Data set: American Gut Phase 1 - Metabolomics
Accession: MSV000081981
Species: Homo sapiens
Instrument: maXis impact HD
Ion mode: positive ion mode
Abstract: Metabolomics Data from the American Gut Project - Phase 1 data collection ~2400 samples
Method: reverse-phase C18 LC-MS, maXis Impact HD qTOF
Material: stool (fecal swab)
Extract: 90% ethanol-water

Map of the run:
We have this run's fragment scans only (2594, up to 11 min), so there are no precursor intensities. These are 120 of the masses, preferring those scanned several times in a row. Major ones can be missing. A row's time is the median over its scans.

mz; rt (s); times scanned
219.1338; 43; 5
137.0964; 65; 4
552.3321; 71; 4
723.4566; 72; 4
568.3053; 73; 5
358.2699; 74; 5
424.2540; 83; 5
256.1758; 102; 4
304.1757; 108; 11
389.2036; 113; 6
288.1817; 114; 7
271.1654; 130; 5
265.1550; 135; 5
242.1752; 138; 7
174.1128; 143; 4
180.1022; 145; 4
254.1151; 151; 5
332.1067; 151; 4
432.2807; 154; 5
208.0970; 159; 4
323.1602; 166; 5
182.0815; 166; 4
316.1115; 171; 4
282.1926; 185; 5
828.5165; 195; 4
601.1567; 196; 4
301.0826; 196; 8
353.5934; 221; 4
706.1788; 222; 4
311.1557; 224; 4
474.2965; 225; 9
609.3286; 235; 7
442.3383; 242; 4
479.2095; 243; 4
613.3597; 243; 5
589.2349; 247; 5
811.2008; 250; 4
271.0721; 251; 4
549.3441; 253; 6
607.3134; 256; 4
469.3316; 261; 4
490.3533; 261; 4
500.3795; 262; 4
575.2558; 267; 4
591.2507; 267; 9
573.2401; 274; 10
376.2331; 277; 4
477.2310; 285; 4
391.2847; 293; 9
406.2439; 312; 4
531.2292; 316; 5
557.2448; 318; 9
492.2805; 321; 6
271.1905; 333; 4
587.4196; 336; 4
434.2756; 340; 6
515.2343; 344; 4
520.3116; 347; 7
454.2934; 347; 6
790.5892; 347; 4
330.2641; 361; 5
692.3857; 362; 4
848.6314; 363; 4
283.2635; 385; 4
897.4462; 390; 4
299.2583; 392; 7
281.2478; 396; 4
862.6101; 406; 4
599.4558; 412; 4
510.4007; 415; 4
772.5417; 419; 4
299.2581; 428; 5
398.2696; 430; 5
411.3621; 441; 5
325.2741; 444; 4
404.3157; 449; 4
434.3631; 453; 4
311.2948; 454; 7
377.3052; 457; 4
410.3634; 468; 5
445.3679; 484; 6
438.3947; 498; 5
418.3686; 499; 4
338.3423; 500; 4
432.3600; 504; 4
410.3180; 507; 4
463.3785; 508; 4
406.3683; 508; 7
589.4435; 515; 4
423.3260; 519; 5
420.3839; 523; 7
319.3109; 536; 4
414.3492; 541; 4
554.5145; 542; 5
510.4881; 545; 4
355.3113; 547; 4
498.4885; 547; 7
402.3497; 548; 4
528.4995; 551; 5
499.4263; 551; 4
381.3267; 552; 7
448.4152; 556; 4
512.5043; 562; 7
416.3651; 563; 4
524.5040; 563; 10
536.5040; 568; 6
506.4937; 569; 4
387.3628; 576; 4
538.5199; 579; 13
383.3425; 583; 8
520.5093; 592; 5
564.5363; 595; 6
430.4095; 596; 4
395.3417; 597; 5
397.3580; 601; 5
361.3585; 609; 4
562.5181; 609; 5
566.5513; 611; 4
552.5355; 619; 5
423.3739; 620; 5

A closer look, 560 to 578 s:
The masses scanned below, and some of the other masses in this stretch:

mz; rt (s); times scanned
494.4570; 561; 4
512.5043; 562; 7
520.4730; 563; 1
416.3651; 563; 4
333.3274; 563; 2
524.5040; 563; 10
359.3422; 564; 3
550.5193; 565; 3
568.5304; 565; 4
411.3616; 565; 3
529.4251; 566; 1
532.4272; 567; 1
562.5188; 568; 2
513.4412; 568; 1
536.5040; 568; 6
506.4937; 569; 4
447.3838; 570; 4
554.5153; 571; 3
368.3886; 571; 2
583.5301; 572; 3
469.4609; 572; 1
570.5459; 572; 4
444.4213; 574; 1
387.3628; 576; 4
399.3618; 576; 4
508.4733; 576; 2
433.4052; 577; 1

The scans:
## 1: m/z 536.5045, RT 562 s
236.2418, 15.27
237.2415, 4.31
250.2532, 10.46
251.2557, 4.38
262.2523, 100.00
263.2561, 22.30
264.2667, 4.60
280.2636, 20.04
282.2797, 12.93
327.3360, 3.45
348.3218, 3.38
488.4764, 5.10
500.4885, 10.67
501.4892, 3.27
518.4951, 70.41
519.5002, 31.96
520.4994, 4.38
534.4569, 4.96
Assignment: Likely formula C34H65NO3 ([M+H]+, ion C34H66NO3+). Confidence 0.98.
Peak assignments:
518.4951: C34H64NO2+ loss of H2O
282.2797: C18H36NO+
280.2636: C18H34NO+
262.2523: C18H32N+
250.2532: C17H32N+

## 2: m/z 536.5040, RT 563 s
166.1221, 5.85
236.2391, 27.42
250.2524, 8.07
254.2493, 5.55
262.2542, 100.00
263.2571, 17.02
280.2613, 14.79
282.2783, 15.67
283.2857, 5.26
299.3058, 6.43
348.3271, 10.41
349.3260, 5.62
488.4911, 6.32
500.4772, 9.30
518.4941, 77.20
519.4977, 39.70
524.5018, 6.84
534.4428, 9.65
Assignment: Likely formula C34H65NO3 ([M+H]+, ion C34H66NO3+). Confidence 0.96.
Peak assignments:
518.4941: C34H64NO2+ loss of H2O
348.3271: C23H42NO+
262.2542: C18H32N+
250.2524: C17H32N+
166.1221: C10H16NO+

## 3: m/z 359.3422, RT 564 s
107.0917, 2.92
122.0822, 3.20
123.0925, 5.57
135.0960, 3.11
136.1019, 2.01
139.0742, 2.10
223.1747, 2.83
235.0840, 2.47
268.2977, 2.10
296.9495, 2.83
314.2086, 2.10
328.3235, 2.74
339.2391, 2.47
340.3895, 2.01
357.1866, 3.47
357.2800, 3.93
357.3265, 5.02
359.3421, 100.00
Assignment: Ion formula probably C24H43N2+.

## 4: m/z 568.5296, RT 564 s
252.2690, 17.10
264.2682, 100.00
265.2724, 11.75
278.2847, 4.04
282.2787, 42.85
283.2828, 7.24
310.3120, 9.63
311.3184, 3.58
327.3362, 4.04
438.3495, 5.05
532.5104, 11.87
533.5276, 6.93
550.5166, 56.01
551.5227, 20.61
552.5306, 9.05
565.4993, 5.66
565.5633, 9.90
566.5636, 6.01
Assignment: Likely formula C35H69NO4 ([M+H]+, ion C35H70NO4+). Confidence 0.98.
Peak assignments:
532.5104: C35H66NO2+ loss of 2 H2O
310.3120: C20H40NO+
282.2787: C18H36NO+
278.2847: C19H36N+
264.2682: C18H34N+
252.2690: C17H34N+

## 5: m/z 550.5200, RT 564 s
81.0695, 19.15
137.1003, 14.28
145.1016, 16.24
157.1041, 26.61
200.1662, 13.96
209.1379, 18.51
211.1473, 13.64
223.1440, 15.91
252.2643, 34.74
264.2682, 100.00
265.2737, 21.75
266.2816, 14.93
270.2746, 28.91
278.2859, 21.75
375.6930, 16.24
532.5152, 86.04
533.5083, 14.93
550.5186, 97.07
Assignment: Elutes with scan 4, and together they fit one molecule, C35H69NO4, as [M+H]+ there and [M+H-H2O]+ here. Without that clue: Likely the lipid Cer 35:2;O2 (C35H67NO3, [M+H]+).

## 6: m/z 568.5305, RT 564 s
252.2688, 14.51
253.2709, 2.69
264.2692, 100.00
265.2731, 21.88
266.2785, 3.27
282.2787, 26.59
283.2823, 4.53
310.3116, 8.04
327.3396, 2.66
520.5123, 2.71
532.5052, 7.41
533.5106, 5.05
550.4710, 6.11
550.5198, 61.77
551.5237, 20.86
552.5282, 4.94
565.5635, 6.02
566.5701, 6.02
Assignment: Likely formula C35H69NO4 ([M+H]+, ion C35H70NO4+). Confidence 0.99.
Peak assignments:
550.5198: C35H68NO3+ loss of H2O
310.3116: C20H40NO+
282.2787: C18H36NO+
264.2692: C18H34N+
252.2688: C17H34N+

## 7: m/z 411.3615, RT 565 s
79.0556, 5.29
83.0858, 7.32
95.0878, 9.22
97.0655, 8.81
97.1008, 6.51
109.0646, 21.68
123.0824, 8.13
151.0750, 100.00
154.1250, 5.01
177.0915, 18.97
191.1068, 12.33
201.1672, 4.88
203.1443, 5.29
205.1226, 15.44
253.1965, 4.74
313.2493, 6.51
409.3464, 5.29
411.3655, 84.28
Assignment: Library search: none. No formula scored well. Small ions: 109.0646 C7H9O+, 97.1008 C7H13+, 83.0858 C6H11+.

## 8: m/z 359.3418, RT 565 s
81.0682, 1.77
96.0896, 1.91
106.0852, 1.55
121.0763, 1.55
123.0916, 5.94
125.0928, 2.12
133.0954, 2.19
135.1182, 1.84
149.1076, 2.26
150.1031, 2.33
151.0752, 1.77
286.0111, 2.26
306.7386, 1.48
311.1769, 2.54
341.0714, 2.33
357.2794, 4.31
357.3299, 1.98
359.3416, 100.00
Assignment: Ion formula probably C24H43N2+. A better scan would help confirm this.

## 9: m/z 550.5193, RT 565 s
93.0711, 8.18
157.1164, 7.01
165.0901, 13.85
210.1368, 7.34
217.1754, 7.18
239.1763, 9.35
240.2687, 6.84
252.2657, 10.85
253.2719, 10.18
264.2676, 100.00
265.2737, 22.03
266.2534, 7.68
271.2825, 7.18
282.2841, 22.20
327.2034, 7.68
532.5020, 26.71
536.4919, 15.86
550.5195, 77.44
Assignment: Elutes with scan 4, and together they fit one molecule, C35H69NO4, as [M+H]+ there and [M+H-H2O]+ here. That would make the ion C35H68NO3+.

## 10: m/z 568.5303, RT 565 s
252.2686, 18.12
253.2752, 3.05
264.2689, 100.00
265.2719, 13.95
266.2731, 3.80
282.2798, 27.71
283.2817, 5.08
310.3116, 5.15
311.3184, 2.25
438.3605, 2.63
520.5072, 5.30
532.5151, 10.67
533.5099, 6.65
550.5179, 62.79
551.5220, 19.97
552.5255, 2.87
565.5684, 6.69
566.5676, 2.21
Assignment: Likely formula C35H69NO4 ([M+H]+, ion C35H70NO4+). Confidence 1.00. Likely class: Sphingolipids.
Peak assignments:
310.3116: C20H40NO+
282.2798: C18H36NO+
264.2689: C18H34N+
252.2686: C17H34N+

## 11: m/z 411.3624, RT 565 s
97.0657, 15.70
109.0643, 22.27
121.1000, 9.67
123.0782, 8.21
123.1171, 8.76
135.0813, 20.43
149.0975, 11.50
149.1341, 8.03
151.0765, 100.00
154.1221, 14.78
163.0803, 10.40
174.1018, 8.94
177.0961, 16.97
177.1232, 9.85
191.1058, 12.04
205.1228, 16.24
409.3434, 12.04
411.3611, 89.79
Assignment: Ion formula probably C29H47O+.

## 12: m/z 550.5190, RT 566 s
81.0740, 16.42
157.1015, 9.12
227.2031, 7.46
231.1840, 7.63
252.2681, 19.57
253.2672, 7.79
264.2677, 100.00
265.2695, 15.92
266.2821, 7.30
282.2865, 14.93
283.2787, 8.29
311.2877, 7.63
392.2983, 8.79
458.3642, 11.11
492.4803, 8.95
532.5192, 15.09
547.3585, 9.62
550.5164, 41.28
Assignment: Appears at about the same time as scan 4, and the two masses fit one molecule, C35H69NO4, as [M+H]+ there and [M+H-H2O]+ here. That would make the ion C35H68NO3+.

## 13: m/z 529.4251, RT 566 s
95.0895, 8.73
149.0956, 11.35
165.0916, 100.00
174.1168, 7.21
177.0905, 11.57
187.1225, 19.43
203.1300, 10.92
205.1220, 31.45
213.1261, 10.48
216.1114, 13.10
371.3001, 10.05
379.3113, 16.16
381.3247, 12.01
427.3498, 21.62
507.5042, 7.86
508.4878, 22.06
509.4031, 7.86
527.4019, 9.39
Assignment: Ion formula probably C34H57O4+. Confidence 0.89.
Peak assignments:
205.1220: C13H17O2+
177.0905: C11H13O2+
165.0916: C10H13O2+
149.0956: C10H13O+

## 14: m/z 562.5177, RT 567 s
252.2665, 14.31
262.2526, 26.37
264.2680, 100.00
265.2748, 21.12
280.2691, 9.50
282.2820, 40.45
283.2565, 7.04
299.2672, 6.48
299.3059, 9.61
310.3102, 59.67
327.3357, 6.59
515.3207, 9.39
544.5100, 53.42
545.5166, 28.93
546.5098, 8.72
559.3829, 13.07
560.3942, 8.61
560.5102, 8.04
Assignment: Likely formula C36H67NO3 ([M+H]+, ion C36H68NO3+). Confidence 0.91. Likely class: Sphingolipids.
Peak assignments:
545.5166: C36H67NO2+•
544.5100: C36H66NO2+ loss of H2O
310.3102: C20H40NO+
264.2680: C18H34N+
262.2526: C18H32N+

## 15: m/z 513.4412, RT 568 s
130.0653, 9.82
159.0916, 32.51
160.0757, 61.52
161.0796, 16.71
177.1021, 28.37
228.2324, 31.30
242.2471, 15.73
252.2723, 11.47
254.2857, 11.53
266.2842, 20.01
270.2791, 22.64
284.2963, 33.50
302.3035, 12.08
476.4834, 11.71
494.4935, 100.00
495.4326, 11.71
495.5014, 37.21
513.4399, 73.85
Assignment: Ion formula C33H57N2O2+; adduct and structure open.

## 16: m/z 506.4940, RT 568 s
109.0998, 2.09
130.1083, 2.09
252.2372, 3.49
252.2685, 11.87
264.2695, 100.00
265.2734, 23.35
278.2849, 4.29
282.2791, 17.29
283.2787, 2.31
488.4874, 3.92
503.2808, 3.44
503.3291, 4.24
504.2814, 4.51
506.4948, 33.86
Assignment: Ion formula C33H64NO2+; adduct and structure open. Confidence 0.99.
Peak assignments:
506.4948: C33H64NO2+ precursor
282.2791: C18H36NO+
278.2849: C19H36N+
264.2695: C18H34N+
252.2685: C17H34N+

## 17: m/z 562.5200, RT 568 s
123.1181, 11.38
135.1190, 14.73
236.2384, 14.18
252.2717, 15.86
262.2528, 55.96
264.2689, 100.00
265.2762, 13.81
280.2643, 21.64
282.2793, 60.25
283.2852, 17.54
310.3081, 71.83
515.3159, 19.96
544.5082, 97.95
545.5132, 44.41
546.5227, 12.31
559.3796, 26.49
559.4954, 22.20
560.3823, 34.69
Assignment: Fragments are those of a ceramide. Mass fits Cer 36:3;O2, C36H67NO3, as [M+H]+.
Peak assignments:
544.5082: C36H66NO2+ loss of H2O
282.2793: C18H36NO+
280.2643: C18H34NO+
264.2689: C18H34N+
262.2528: C18H32N+
236.2384: C16H30N+

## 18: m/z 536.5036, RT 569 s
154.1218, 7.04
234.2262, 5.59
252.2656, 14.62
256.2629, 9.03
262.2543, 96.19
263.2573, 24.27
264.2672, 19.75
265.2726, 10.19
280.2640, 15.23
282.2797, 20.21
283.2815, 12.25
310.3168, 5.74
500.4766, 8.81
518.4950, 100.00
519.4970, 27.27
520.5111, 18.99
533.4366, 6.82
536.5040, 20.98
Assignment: Likely formula C34H65NO3 ([M+H]+, ion C34H66NO3+).

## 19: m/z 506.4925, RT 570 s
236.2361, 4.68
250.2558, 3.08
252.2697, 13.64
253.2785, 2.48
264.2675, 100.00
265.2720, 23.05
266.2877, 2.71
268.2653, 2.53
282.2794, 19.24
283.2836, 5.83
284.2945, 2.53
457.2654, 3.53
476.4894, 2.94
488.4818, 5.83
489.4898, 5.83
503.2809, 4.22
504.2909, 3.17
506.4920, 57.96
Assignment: Ion formula C33H64NO2+; adduct and structure open. A better scan would help confirm this.

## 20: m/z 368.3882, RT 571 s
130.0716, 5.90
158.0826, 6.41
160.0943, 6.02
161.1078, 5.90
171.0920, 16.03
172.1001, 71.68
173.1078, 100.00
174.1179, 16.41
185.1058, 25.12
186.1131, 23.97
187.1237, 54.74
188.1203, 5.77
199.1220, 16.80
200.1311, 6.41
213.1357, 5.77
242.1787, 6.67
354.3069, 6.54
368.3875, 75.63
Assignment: Ion formula probably C24H50NO+. A better scan would help confirm this. Some main peaks are unassigned, so the spectrum may be mixed.

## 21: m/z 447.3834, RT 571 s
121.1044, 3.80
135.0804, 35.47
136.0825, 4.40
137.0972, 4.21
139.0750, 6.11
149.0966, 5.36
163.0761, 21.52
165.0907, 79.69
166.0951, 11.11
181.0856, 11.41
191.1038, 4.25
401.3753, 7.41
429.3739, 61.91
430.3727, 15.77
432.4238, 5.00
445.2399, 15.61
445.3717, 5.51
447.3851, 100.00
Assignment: Likely formula C29H50O3 ([M+H]+, ion C29H51O3+). Confidence 0.84.
Peak assignments:
447.3851: C29H51O3+ precursor
429.3739: C29H49O2+ loss of H2O
181.0856: C10H13O3+
165.0907: C10H13O2+
163.0761: C10H11O2+
149.0966: C10H13O+
139.0750: C8H11O2+
137.0972: C9H13O+
135.0804: C9H11O+
Structure candidates for C29H50O3 [M+H]+, most likely first:
Tocopherylquinone, CC1=C(C)C(=O)C(CCC(C)(O)CCCC(C)CCCC(C)CCCC(C)C)=C(C)C1=O, p=50%
CC1=C(C)C(=O)C2(CCC(C)CCCC(C)CCCC(C)CCCC(C)C)OC2(C)C1=O, p=6%
CC1=C(C)C2=C(CCC(C)(CCCC(C)CCCC(C)CCCC(C)C)O2)C(C)(O)C1=O, p=6%
Cc1c(O)c(C)c2c(c1CO)OC(C)(CCCC(C)CCCC(C)CCCC(C)C)CC2, p=5%
CC1=C(C)C(C)(O)C(=O)C2=C1OC(C)(CCCC(C)CCCC(C)CCCC(C)C)CC2, p=4%
not listed, p=29%

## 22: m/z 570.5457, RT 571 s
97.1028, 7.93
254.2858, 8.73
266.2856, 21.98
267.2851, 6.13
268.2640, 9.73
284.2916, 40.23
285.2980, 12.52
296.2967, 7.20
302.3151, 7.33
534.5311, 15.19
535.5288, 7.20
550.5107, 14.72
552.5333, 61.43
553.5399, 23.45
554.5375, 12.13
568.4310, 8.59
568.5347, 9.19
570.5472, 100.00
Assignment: Ion formula C35H72NO4+; adduct and structure open. A better scan would help confirm this.

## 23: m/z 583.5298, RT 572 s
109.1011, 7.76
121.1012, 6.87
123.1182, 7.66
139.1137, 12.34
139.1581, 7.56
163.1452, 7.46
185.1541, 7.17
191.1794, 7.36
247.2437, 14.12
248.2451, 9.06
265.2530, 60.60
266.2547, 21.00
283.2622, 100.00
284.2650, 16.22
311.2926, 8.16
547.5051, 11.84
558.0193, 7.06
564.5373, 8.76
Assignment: Ion formula C36H71O5+; adduct and structure open. A better scan would help confirm this.

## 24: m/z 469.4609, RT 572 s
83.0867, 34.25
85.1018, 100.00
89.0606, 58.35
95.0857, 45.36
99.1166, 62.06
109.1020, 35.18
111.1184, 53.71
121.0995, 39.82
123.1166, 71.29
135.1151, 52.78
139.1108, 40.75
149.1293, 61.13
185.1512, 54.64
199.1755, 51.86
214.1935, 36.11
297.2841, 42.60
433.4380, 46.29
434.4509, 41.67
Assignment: Ion formula probably C30H61O3+. A better scan would help confirm this.

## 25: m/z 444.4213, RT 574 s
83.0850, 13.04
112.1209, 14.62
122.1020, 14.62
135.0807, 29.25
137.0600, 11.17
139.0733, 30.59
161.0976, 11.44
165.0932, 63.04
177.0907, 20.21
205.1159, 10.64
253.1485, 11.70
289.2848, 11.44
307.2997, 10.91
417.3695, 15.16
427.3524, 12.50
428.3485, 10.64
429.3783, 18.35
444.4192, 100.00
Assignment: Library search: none. No formula scored well. Small ions: 137.0600 C8H9O2+, 135.0807 C9H11O+.

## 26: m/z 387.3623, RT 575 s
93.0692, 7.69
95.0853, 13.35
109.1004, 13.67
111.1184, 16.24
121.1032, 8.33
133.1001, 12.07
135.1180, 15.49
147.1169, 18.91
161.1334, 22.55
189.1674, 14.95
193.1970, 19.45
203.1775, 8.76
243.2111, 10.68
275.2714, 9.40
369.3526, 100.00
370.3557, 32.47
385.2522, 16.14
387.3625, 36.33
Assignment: Ion formula C27H47O+; adduct and structure open. Confidence 1.00. Likely class: Steroids and steroid derivatives.
Peak assignments:
387.3625: C27H47O+ precursor
369.3526: C27H45+ loss of H2O
243.2111: C18H27+
161.1334: C12H17+
147.1169: C11H15+
109.1004: C8H13+
95.0853: C7H11+
93.0692: C7H9+
Structure candidates for C27H46O [M+H]+, most likely first:
5alpha-cholest-7-en-3beta-ol, CC(C)CCCC(C)C1CCC2C3=CCC4CC(O)CCC4(C)C3CCC21C, p=10%
CC(C)CCCC(C)C1CCC2C3C(CCC12C)C1(C)CCCC(O)C12CC32, p=10%
CC(C)CCCC(C)C1CCC2C3CCC4CC(O)CCC4(C)C3=CCC12C, p=8%
not listed, p=72%

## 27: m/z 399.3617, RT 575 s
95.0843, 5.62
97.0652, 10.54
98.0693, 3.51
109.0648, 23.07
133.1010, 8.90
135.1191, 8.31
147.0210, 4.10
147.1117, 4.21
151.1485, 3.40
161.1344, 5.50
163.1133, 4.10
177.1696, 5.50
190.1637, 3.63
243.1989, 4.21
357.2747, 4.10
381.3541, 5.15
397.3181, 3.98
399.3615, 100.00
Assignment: Ion formula C28H47O+; adduct and structure open.

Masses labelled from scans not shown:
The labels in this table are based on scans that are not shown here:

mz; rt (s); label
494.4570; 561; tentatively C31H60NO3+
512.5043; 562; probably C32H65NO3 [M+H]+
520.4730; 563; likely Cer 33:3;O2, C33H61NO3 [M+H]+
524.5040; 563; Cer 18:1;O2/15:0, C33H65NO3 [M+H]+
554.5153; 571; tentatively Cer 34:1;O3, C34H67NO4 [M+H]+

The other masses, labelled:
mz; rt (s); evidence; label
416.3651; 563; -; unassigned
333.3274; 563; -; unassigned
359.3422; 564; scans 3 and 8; tentatively C24H43N2+
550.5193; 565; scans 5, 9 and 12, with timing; likely Cer 35:2;O2, C35H67NO3 [M+H]+, though it may just be [M+H-H2O]+ of the molecule that gives 568.5304 (C35H69NO4)
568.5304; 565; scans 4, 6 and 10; probably C35H69NO4 [M+H]+
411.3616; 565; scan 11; tentatively C29H47O+
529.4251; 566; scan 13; tentatively C34H57O4+
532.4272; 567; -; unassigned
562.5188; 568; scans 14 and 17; Cer 36:3;O2, C36H67NO3 [M+H]+
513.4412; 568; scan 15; probably C33H57N2O2+
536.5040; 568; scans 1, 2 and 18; probably C34H65NO3 [M+H]+
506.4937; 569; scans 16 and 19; C33H64NO2+
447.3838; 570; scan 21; probably C29H50O3 [M+H]+
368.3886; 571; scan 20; tentatively C24H50NO+ (the spectrum may be mixed)
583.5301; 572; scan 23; probably C36H71O5+
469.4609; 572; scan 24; tentatively C30H61O3+
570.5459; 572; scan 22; probably C35H72NO4+
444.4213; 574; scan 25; unassigned
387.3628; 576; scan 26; C27H47O+
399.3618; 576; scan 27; probably C28H47O+
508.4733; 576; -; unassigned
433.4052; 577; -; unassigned